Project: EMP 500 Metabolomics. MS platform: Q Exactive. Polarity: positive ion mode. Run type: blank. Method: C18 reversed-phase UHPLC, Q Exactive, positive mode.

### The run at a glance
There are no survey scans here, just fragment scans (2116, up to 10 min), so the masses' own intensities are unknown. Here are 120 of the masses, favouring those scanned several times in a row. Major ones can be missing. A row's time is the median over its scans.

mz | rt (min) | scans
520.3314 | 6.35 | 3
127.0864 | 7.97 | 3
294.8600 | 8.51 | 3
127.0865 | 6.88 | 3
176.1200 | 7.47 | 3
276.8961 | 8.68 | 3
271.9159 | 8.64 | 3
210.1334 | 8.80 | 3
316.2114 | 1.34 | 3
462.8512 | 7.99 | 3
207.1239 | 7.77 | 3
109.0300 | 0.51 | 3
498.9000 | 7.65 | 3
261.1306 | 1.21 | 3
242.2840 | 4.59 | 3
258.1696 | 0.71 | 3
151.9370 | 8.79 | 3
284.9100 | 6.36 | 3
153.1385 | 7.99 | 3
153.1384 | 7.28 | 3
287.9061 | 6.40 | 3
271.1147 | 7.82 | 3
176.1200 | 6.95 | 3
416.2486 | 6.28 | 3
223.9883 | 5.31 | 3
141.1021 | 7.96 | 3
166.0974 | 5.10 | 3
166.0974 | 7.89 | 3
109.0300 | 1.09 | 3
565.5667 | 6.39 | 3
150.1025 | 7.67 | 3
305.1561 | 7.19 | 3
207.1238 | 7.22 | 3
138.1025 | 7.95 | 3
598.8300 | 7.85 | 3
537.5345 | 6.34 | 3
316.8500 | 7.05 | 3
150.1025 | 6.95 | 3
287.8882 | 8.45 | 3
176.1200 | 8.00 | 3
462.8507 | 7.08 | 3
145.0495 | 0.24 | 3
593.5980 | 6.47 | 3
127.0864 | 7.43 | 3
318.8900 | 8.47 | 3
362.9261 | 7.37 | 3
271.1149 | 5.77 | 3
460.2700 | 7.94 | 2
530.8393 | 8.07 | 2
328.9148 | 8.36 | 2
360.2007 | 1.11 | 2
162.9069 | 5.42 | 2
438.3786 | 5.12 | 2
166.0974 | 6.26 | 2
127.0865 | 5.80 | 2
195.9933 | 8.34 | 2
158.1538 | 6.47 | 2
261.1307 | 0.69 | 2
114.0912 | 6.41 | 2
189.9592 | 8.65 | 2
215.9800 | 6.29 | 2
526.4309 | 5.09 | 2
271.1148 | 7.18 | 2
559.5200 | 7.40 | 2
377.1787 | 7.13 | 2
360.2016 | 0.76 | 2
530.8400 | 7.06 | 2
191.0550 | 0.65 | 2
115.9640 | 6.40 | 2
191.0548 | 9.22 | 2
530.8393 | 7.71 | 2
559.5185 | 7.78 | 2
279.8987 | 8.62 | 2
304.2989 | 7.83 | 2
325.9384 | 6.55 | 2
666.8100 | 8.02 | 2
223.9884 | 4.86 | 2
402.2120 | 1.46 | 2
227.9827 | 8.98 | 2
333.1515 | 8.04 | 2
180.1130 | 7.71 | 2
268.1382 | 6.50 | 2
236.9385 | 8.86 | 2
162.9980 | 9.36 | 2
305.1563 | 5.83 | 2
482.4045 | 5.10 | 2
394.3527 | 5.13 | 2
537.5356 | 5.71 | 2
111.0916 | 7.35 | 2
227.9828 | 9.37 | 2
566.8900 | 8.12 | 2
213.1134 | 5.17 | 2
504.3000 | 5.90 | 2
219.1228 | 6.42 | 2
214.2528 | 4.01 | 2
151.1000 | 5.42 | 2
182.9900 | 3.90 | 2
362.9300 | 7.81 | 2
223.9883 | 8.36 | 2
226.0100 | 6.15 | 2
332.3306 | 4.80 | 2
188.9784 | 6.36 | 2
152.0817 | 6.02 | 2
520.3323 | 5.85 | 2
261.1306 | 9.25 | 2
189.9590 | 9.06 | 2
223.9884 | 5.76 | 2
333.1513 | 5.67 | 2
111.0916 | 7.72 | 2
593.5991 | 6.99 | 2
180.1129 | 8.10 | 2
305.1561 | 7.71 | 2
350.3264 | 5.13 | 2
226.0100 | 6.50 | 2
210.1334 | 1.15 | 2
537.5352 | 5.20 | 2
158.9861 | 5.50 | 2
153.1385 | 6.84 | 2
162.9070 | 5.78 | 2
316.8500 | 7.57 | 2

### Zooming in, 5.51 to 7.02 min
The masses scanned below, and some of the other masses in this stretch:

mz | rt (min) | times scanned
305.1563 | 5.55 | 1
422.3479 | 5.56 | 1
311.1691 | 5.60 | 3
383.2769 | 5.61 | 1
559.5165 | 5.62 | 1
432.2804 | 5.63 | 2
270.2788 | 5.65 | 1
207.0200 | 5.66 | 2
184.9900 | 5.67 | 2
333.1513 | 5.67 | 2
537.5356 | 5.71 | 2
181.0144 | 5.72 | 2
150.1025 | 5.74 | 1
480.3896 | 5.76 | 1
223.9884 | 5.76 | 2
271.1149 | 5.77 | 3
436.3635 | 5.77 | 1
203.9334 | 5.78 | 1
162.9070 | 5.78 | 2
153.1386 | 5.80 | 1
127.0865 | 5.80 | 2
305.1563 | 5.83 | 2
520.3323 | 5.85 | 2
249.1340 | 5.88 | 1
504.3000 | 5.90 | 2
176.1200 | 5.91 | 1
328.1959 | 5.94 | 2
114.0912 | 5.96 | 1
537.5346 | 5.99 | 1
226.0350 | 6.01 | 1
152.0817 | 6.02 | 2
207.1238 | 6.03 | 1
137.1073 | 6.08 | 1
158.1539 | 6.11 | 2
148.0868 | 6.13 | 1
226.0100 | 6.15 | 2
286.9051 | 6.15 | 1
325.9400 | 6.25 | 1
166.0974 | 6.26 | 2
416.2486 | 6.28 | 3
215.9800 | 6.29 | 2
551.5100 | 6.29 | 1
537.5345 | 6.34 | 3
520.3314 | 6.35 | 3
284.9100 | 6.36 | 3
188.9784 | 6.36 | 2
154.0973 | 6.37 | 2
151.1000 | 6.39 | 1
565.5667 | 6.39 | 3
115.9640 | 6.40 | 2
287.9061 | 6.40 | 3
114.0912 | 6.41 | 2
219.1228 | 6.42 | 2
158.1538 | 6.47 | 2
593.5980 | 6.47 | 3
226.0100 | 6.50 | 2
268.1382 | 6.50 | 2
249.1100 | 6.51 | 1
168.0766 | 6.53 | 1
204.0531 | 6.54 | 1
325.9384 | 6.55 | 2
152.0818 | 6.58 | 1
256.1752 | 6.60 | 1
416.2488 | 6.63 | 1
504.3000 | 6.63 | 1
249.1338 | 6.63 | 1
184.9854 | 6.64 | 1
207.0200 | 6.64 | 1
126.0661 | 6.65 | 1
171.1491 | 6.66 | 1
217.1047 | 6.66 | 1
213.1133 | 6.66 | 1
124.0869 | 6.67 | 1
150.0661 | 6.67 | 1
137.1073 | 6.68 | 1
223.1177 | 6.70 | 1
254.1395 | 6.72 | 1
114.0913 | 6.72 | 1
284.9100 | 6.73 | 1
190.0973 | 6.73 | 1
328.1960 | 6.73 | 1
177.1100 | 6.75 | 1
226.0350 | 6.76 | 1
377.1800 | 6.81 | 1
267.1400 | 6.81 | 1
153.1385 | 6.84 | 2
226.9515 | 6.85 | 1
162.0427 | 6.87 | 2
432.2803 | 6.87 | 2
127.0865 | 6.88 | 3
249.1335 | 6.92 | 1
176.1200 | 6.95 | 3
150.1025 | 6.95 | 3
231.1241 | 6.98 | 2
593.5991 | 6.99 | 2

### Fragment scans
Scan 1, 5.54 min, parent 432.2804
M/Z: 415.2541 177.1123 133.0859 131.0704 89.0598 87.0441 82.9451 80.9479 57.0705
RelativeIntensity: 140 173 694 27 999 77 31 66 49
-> [M+NH4]+ of C18H38O10, probably Nonaethylene glycol, OCCOCCOCCOCCOCCOCCOCCOCCOCCO. Likely class: Organooxygen compounds.
Structure candidates for C18H38O10 [M+NH4]+, most likely first:
- Nonaethylene glycol, OCCOCCOCCOCCOCCOCCOCCOCCOCCO, p=0.88
- something else, p=0.12
Fragment ions:
- 57.0705 C4H9+
- 87.0441 C4H7O2+
- 89.0598 C4H9O2+ (*CCOCCO)
- 133.0859 C6H13O3+ (*CCOCCOCCO)
- 177.1123 C8H17O4+ (*CCOCCOCCOCCO)
- 415.2541 C18H39O10+ (NH3 lost)

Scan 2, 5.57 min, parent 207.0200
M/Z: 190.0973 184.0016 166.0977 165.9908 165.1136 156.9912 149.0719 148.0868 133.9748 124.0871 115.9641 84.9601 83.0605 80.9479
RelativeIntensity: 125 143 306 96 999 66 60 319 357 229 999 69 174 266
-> Not annotated.

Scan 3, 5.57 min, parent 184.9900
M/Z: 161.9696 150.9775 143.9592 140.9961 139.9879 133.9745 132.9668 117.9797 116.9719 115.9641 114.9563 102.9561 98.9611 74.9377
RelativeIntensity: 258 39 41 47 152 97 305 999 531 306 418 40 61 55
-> Likely inorganic or metal-containing ion.

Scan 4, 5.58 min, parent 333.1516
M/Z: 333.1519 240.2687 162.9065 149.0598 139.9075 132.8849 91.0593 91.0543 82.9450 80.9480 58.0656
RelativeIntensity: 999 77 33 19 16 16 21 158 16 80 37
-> The ion is C13H26NaO8+. Another ion of the same compound would help confirm this.

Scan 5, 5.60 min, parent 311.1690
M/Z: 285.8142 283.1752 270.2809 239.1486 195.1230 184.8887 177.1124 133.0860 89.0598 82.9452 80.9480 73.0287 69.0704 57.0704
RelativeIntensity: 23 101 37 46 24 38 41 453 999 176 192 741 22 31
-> [M+H]+ of C13H26O8; best candidate, uncertain: O=COCCOCCOCCOCCOCCOCCO.
Structure candidates for C13H26O8 [M+H]+, most likely first:
- O=COCCOCCOCCOCCOCCOCCO, p=0.64
- O=C(O)CCOCCOCCOCCOCCOCCO, p=0.04
- something else, p=0.32
Fragment ions:
- 73.0287 C3H5O2+
- 89.0598 C4H9O2+
- 133.0860 C6H13O3+ (C7H14O5 lost)
- 177.1124 C8H17O4+ (C5H10O4 lost)
- 239.1486 C10H23O6+ (C3H4O2 lost)
- 283.1752 C12H27O7+ (CO lost)

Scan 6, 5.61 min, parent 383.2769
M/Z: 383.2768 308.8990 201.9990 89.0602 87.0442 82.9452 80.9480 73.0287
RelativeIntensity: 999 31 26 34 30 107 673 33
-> Tentative composition C22H39O5+. This scan alone may not settle the call.

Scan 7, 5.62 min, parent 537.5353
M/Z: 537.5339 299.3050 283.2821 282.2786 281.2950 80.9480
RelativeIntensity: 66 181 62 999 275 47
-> [M+H]+ of C34H68N2O2; a weak lead is N-[2-(hexadecanoylamino)ethyl]hexadecanamide, CCCCCCCCCCCCCCCC(=O)NCCNC(=O)CCCCCCCCCCCCCCC or something close to it. Likely class: Fatty Acyls.
Fragment ions:
- 281.2950 C18H37N2+
- 282.2786 C18H36NO+
- 299.3050 C18H39N2O+
- 537.5339 precursor

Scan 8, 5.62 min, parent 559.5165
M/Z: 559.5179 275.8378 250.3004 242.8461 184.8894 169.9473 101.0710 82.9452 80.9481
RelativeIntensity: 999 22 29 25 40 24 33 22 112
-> The ion is C34H68N2NaO2+. Another ion of the same compound would help confirm this.

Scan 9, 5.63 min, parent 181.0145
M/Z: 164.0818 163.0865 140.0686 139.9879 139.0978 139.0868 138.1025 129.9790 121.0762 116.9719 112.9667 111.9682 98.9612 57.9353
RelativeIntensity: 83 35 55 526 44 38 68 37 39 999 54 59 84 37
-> Likely nickel adduct ion: NiC6H9N3+.

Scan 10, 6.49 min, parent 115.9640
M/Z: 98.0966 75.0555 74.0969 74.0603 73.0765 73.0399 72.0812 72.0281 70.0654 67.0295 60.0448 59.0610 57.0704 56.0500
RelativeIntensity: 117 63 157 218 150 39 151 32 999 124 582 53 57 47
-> Unassigned.

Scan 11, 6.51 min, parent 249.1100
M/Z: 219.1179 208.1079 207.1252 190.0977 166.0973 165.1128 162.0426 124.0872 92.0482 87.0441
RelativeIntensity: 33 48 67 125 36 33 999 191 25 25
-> No confident match or formula.

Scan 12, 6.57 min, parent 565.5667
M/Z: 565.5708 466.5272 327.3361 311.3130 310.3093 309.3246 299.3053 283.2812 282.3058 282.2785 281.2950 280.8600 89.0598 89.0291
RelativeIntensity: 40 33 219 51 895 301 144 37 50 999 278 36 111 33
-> [M+H]+ of C36H72N2O2; probably N-[2-(hexadecanoylamino)ethyl]octadecanamide, CCCCCCCCCCCCCCCCCC(=O)NCCNC(=O)CCCCCCCCCCCCCCC or a near isomer. Likely class: Fatty Acyls.
Fragment ions:
- 281.2950 C18H37N2+
- 282.2785 C18H36NO+
- 299.3053 C18H39N2O+
- 309.3246 C20H41N2+
- 310.3093 C20H40NO+
- 327.3361 C20H43N2O+
- 565.5708 precursor

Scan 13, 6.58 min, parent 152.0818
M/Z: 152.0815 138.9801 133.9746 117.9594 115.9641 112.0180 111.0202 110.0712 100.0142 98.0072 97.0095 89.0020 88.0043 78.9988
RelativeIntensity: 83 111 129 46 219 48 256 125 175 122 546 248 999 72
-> Tentative composition C7H10N3O+. This scan alone may not settle the call. Some main peaks are unassigned, so the spectrum may be mixed.

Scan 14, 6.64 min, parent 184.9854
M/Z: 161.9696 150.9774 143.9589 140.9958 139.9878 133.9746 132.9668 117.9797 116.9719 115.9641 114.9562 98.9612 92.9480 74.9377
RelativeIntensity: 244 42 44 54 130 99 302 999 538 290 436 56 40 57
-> Likely inorganic or metal-containing ion.

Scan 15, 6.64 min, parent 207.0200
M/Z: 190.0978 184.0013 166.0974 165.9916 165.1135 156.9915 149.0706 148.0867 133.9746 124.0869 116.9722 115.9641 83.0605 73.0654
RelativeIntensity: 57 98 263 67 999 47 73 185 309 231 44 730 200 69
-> No confident match or formula.

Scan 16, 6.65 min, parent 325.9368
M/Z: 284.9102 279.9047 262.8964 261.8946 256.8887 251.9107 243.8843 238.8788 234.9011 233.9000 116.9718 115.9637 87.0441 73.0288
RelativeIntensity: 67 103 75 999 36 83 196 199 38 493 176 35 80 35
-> Likely inorganic or metal-containing ion.

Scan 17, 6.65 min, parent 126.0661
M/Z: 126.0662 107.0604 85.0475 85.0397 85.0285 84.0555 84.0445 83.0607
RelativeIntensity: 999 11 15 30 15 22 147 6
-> [M+H]+ of C5H7N3O; best candidate, uncertain: 2-amino-4-hydroxy-6-methylpyrimidine, Cc1cc(O)nc(N)n1. Likely class: Diazines.
Structure candidates for C5H7N3O [M+H]+, most likely first:
- 2-amino-4-hydroxy-6-methylpyrimidine, Cc1cc(O)nc(N)n1, p=0.70
- something else, p=0.30
Fragment ions:
- 83.0607 C4H7N2+ (HNCO lost)
- 84.0445 C4H6NO+ (CH2N2 lost)
- 84.0555 C3H6N3+ (C2H2O lost)
- 85.0397 C3H5N2O+ (C2H3N lost)
- 126.0662 precursor

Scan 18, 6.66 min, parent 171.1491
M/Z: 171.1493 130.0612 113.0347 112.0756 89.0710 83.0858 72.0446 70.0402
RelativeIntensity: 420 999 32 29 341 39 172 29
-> C9H19N2O+; most likely C9H18N2O as [M+H]+. No structure assigned. Some main peaks are unassigned, so the spectrum may be mixed.

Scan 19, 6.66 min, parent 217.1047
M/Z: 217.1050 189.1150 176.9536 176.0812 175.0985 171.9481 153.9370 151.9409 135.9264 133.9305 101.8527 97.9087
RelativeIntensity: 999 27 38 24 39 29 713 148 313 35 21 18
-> Likely inorganic or metal-containing ion.

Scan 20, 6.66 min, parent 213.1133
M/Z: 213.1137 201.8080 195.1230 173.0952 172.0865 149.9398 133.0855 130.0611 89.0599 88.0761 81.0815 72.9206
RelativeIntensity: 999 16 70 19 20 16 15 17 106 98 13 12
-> The ion is C12H13N4+. Another ion of the same compound would help confirm this.

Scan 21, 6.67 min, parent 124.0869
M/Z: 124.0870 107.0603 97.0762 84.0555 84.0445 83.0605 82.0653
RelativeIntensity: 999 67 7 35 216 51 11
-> The ion is C6H10N3+.

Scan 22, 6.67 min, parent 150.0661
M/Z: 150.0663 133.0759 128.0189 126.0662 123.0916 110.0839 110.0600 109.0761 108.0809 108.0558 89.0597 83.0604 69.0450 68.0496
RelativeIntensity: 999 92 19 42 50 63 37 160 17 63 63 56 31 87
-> Tentative composition C7H8N3O+.

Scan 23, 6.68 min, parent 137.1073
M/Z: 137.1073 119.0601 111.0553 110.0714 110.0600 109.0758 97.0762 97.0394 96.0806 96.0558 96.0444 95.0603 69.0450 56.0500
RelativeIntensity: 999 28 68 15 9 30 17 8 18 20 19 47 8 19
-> The ion is C8H13N2+.

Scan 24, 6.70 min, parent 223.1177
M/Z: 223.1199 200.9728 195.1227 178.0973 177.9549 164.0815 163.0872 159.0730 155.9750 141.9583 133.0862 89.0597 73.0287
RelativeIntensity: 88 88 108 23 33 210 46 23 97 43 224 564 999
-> [M+H]+ of C9H18O6; best candidate, uncertain: 2-[2-[2-(2-hydroxyethoxy)ethoxy]ethoxy]ethyl formate, O=COCCOCCOCCOCCO.
Structure candidates for C9H18O6 [M+H]+, most likely first:
- 2-[2-[2-(2-hydroxyethoxy)ethoxy]ethoxy]ethyl formate, O=COCCOCCOCCOCCO, p=0.53
- something else, p=0.47
Fragment ions:
- 73.0287 C3H5O2+ (C6H14O4 lost)
- 89.0597 C4H9O2+ (C5H10O4 lost)
- 133.0862 C6H13O3+ (C3H6O3 lost)
- 195.1227 C8H19O5+ (CO lost)
- 223.1199 precursor

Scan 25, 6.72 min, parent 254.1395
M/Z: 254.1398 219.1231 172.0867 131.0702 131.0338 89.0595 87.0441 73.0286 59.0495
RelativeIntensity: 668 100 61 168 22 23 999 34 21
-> Low-mass fragments fit 87.0441 C4H7O2+. Tentative formulas, best first: C13H20NO4+ 0.16.

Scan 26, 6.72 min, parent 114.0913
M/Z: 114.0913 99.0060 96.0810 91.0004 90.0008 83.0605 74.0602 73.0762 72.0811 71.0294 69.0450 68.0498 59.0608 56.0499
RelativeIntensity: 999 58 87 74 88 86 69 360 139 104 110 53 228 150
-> C6H12NO+; most likely C6H11NO as [M+H]+. No structure assigned.

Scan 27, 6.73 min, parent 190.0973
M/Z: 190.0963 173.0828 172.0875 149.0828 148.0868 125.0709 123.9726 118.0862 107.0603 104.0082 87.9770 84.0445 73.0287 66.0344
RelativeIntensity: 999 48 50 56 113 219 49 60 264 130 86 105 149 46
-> Tentative composition C10H12N3O+.
Structure candidates for C10H11N3O [M+H]+, most likely first:
- Cc1cc(C)n2c(=O)cc(C)nc2n1 (in silico), p=0.11
- something else, p=0.89
Fragment ions:
- 66.0344 C4H4N+ (C6H8N2O lost)
- 84.0445 C4H6NO+ (C6H6N2 lost)
- 107.0603 C6H7N2+ (C4H5NO lost)
- 125.0709 C6H9N2O+ (C4H3N lost)
- 148.0868 C8H10N3+ (C2H2O lost)
- 149.0828 C9H11NO+•
- 172.0875 C10H10N3+ (H2O lost)
- 190.0963 precursor

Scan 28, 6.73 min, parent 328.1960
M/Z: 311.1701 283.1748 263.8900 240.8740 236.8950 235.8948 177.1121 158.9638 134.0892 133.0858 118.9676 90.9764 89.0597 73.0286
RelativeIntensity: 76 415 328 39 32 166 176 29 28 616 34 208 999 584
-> [M+NH4]+ of C13H26O8, probably O=COCCOCCOCCOCCOCCOCCO. Likely class: Carboxylic acids and derivatives.
Structure candidates for C13H26O8 [M+NH4]+, most likely first:
- O=COCCOCCOCCOCCOCCOCCO, p=0.73
- something else, p=0.27
Fragment ions:
- 73.0286 C3H5O2+
- 89.0597 C4H9O2+ (*CCOCCO)
- 133.0858 C6H13O3+ (*CCOCCOCCO)
- 177.1121 C8H17O4+ (*CCOCCOCCOCCO)
- 283.1748 C12H27O7+ (CH3NO lost)
- 311.1701 C13H27O8+ (NH3 lost)

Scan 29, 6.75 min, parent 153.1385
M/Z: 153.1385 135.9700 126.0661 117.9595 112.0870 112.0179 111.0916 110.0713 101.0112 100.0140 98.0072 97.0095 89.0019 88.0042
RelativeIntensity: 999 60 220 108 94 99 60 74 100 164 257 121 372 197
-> Tentative composition C9H17N2+. This scan alone may not settle the call.

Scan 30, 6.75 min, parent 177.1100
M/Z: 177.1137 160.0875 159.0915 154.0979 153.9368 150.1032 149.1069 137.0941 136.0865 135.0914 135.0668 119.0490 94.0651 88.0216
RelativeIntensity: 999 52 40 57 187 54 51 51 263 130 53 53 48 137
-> Low-mass fragments fit 94.0651 C6H8N+.

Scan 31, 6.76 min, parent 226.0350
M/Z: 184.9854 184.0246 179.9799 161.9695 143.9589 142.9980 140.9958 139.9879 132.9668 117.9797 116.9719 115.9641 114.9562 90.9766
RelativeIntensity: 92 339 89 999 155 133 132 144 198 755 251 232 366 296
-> Likely inorganic or metal-containing ion.

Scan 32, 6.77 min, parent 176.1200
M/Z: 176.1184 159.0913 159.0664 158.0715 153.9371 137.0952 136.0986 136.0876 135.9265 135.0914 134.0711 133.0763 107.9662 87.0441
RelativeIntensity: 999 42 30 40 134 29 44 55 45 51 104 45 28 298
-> C10H14N3+; most likely C10H13N3 as [M+H]+. No structure assigned.

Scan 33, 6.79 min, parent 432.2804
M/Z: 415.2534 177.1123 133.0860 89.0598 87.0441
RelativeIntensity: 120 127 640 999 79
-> [M+NH4]+ of C18H38O10, probably Nonaethylene glycol, OCCOCCOCCOCCOCCOCCOCCOCCOCCO. Likely class: Organooxygen compounds.
Structure candidates for C18H38O10 [M+NH4]+, most likely first:
- Nonaethylene glycol, OCCOCCOCCOCCOCCOCCOCCOCCOCCO, p=0.88
- something else, p=0.12
Fragment ions:
- 87.0441 C4H7O2+
- 89.0598 C4H9O2+ (*CCOCCO)
- 133.0860 C6H13O3+ (*CCOCCOCCO)
- 177.1123 C8H17O4+ (*CCOCCOCCOCCO)
- 415.2534 C18H39O10+ (NH3 lost)

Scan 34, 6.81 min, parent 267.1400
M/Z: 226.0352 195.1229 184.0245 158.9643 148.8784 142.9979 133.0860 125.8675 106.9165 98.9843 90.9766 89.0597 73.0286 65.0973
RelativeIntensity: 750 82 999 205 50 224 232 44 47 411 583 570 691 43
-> Low-mass fragments fit 89.0597 C4H9O2+, 73.0286 C3H5O2+.

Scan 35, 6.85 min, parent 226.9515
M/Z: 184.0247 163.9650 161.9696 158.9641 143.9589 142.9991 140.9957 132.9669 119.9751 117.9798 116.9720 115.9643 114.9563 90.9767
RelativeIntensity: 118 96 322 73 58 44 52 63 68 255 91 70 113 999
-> Likely salt cluster ion.

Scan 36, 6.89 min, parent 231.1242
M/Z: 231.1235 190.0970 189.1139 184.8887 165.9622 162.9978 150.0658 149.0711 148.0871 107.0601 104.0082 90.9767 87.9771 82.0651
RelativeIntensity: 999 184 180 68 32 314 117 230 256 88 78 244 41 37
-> The ion is C12H15N4O+. This scan alone may not settle the call.
Fragment ions:
- 82.0651 C5H8N+ (C7H7N3O lost)
- 107.0601 C6H7N2+ (C6H8N2O lost)
- 148.0871 C8H10N3+ (C4H5NO lost)
- 149.0711 C8H9N2O+ (C4H6N2 lost)
- 150.0658 C7H8N3O+ (C5H7N lost)
- 189.1139 C10H13N4+ (C2H2O lost)
- 190.0970 C10H12N3O+ (C2H3N lost)
- 231.1235 precursor

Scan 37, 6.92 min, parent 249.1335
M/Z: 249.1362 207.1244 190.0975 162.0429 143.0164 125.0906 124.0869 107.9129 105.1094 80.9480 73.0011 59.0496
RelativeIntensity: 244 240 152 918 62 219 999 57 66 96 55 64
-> Neutral losses: C2H2O to 207.1244. Low-mass fragments fit 59.0496 C3H7O+. Tentative formulas, best first: C12H17N4O2+ 0.48.

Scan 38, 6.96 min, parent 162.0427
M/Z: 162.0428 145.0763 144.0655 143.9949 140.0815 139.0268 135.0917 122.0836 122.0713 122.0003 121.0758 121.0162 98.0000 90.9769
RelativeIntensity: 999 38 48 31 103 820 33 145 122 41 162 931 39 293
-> No confident match or formula.

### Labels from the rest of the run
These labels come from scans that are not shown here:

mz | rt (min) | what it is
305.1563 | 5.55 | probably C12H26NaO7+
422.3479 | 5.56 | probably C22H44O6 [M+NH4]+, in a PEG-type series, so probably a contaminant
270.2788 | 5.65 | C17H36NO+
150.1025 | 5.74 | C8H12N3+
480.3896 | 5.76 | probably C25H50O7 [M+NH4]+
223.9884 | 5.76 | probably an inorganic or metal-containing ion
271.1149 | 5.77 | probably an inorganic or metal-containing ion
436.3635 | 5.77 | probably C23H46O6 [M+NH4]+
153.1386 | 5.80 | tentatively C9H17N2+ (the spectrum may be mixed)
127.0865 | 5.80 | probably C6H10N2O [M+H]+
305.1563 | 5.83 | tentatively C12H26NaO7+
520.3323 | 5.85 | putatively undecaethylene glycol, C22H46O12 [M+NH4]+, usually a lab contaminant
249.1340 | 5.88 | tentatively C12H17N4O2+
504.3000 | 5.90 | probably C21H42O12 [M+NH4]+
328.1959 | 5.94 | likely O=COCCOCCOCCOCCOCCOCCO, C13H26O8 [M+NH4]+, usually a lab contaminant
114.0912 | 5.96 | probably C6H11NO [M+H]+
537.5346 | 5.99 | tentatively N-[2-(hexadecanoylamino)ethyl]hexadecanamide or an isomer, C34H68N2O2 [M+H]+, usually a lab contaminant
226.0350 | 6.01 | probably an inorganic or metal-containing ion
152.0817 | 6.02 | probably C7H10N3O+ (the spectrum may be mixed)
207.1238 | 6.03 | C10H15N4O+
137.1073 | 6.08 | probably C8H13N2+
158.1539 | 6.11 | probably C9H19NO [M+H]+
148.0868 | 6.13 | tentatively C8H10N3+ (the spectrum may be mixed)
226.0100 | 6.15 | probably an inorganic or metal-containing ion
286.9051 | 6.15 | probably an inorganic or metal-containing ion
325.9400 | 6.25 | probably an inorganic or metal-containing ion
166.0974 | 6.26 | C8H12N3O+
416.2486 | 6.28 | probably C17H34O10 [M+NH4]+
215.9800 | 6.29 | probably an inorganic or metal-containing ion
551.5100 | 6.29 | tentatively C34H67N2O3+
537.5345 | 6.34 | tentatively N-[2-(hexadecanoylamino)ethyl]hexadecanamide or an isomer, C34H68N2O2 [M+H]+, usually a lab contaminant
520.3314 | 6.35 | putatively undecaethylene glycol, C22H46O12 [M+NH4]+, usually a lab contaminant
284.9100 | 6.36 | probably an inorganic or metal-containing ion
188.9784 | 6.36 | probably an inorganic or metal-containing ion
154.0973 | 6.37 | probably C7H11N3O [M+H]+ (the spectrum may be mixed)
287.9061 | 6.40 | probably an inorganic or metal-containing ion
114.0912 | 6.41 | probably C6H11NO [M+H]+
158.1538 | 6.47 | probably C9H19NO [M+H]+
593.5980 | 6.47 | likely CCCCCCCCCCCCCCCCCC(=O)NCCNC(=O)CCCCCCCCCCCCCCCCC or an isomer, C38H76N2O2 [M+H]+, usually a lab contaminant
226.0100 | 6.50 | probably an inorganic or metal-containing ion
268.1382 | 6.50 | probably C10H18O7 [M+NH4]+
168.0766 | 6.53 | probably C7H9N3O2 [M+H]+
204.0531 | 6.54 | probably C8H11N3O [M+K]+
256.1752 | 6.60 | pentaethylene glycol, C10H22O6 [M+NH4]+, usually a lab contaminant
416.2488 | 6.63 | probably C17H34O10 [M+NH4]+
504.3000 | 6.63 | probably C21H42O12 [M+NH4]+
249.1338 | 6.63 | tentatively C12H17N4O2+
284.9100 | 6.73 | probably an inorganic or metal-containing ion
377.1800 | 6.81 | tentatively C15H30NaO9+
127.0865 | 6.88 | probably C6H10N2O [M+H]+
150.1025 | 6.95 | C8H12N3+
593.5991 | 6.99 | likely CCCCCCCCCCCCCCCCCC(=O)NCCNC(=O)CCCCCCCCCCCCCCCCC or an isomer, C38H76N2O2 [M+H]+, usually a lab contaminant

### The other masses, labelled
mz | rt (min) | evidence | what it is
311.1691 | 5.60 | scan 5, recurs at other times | tentatively O=COCCOCCOCCOCCOCCOCCO, C13H26O8 [M+H]+, usually a lab contaminant (perhaps background, or a peak's tail)
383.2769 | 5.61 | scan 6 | tentatively C22H39O5+
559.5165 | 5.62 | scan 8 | probably C34H68N2NaO2+
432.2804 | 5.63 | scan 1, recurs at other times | likely Nonaethylene glycol, C18H38O10 [M+NH4]+, usually a lab contaminant (perhaps background, or a peak's tail)
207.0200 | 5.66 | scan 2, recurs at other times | unknown (perhaps background, or a peak's tail)
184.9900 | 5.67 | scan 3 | probably an inorganic or metal-containing ion
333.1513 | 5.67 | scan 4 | probably C13H26NaO8+
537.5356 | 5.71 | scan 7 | tentatively N-[2-(hexadecanoylamino)ethyl]hexadecanamide or an isomer, C34H68N2O2 [M+H]+, usually a lab contaminant
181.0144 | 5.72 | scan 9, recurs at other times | probably a nickel adduct ion (perhaps background, or a peak's tail)
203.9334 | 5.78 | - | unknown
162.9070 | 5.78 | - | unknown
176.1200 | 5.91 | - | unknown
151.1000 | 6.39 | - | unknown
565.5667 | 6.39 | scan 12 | likely N-[2-(hexadecanoylamino)ethyl]octadecanamide or an isomer, C36H72N2O2 [M+H]+, usually a lab contaminant
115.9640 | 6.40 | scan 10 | unknown
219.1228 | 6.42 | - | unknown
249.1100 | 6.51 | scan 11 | unknown
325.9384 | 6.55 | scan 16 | probably an inorganic or metal-containing ion
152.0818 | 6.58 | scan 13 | tentatively C7H10N3O+ (the spectrum may be mixed)
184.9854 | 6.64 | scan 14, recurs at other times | probably an inorganic or metal-containing ion (perhaps background, or a peak's tail)
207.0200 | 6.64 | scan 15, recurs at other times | unknown (perhaps background, or a peak's tail)
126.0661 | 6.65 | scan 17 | tentatively 2-amino-4-hydroxy-6-methylpyrimidine, C5H7N3O [M+H]+
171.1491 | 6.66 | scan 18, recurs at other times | probably C9H18N2O [M+H]+ (the spectrum may be mixed) (perhaps background, or a peak's tail)
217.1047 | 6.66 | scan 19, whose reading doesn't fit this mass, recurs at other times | unknown (perhaps background, or a peak's tail)
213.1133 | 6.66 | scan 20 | probably C12H13N4+
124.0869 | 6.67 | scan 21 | probably C6H10N3+
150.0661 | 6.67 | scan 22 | tentatively C7H8N3O+
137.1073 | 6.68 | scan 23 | probably C8H13N2+
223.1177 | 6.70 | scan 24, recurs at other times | tentatively 2-[2-[2-(2-hydroxyethoxy)ethoxy]ethoxy]ethyl formate, C9H18O6 [M+H]+, usually a lab contaminant (perhaps background, or a peak's tail)
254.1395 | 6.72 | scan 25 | unknown
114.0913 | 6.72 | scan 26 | probably C6H11NO [M+H]+
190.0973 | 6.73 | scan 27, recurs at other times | tentatively C10H12N3O+ (perhaps background, or a peak's tail)
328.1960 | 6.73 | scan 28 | likely O=COCCOCCOCCOCCOCCOCCO, C13H26O8 [M+NH4]+, usually a lab contaminant
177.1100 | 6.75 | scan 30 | unknown
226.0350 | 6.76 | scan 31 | probably an inorganic or metal-containing ion
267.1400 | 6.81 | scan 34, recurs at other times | unknown (perhaps background, or a peak's tail)
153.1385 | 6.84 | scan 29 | tentatively C9H17N2+
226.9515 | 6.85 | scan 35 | probably a salt cluster ion
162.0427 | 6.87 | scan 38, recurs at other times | unknown (perhaps background, or a peak's tail)
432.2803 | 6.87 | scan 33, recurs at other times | likely Nonaethylene glycol, C18H38O10 [M+NH4]+, usually a lab contaminant (perhaps background, or a peak's tail)
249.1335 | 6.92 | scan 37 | unknown
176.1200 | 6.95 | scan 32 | probably C10H13N3 [M+H]+
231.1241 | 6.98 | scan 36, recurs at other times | probably C12H15N4O+ (perhaps background, or a peak's tail)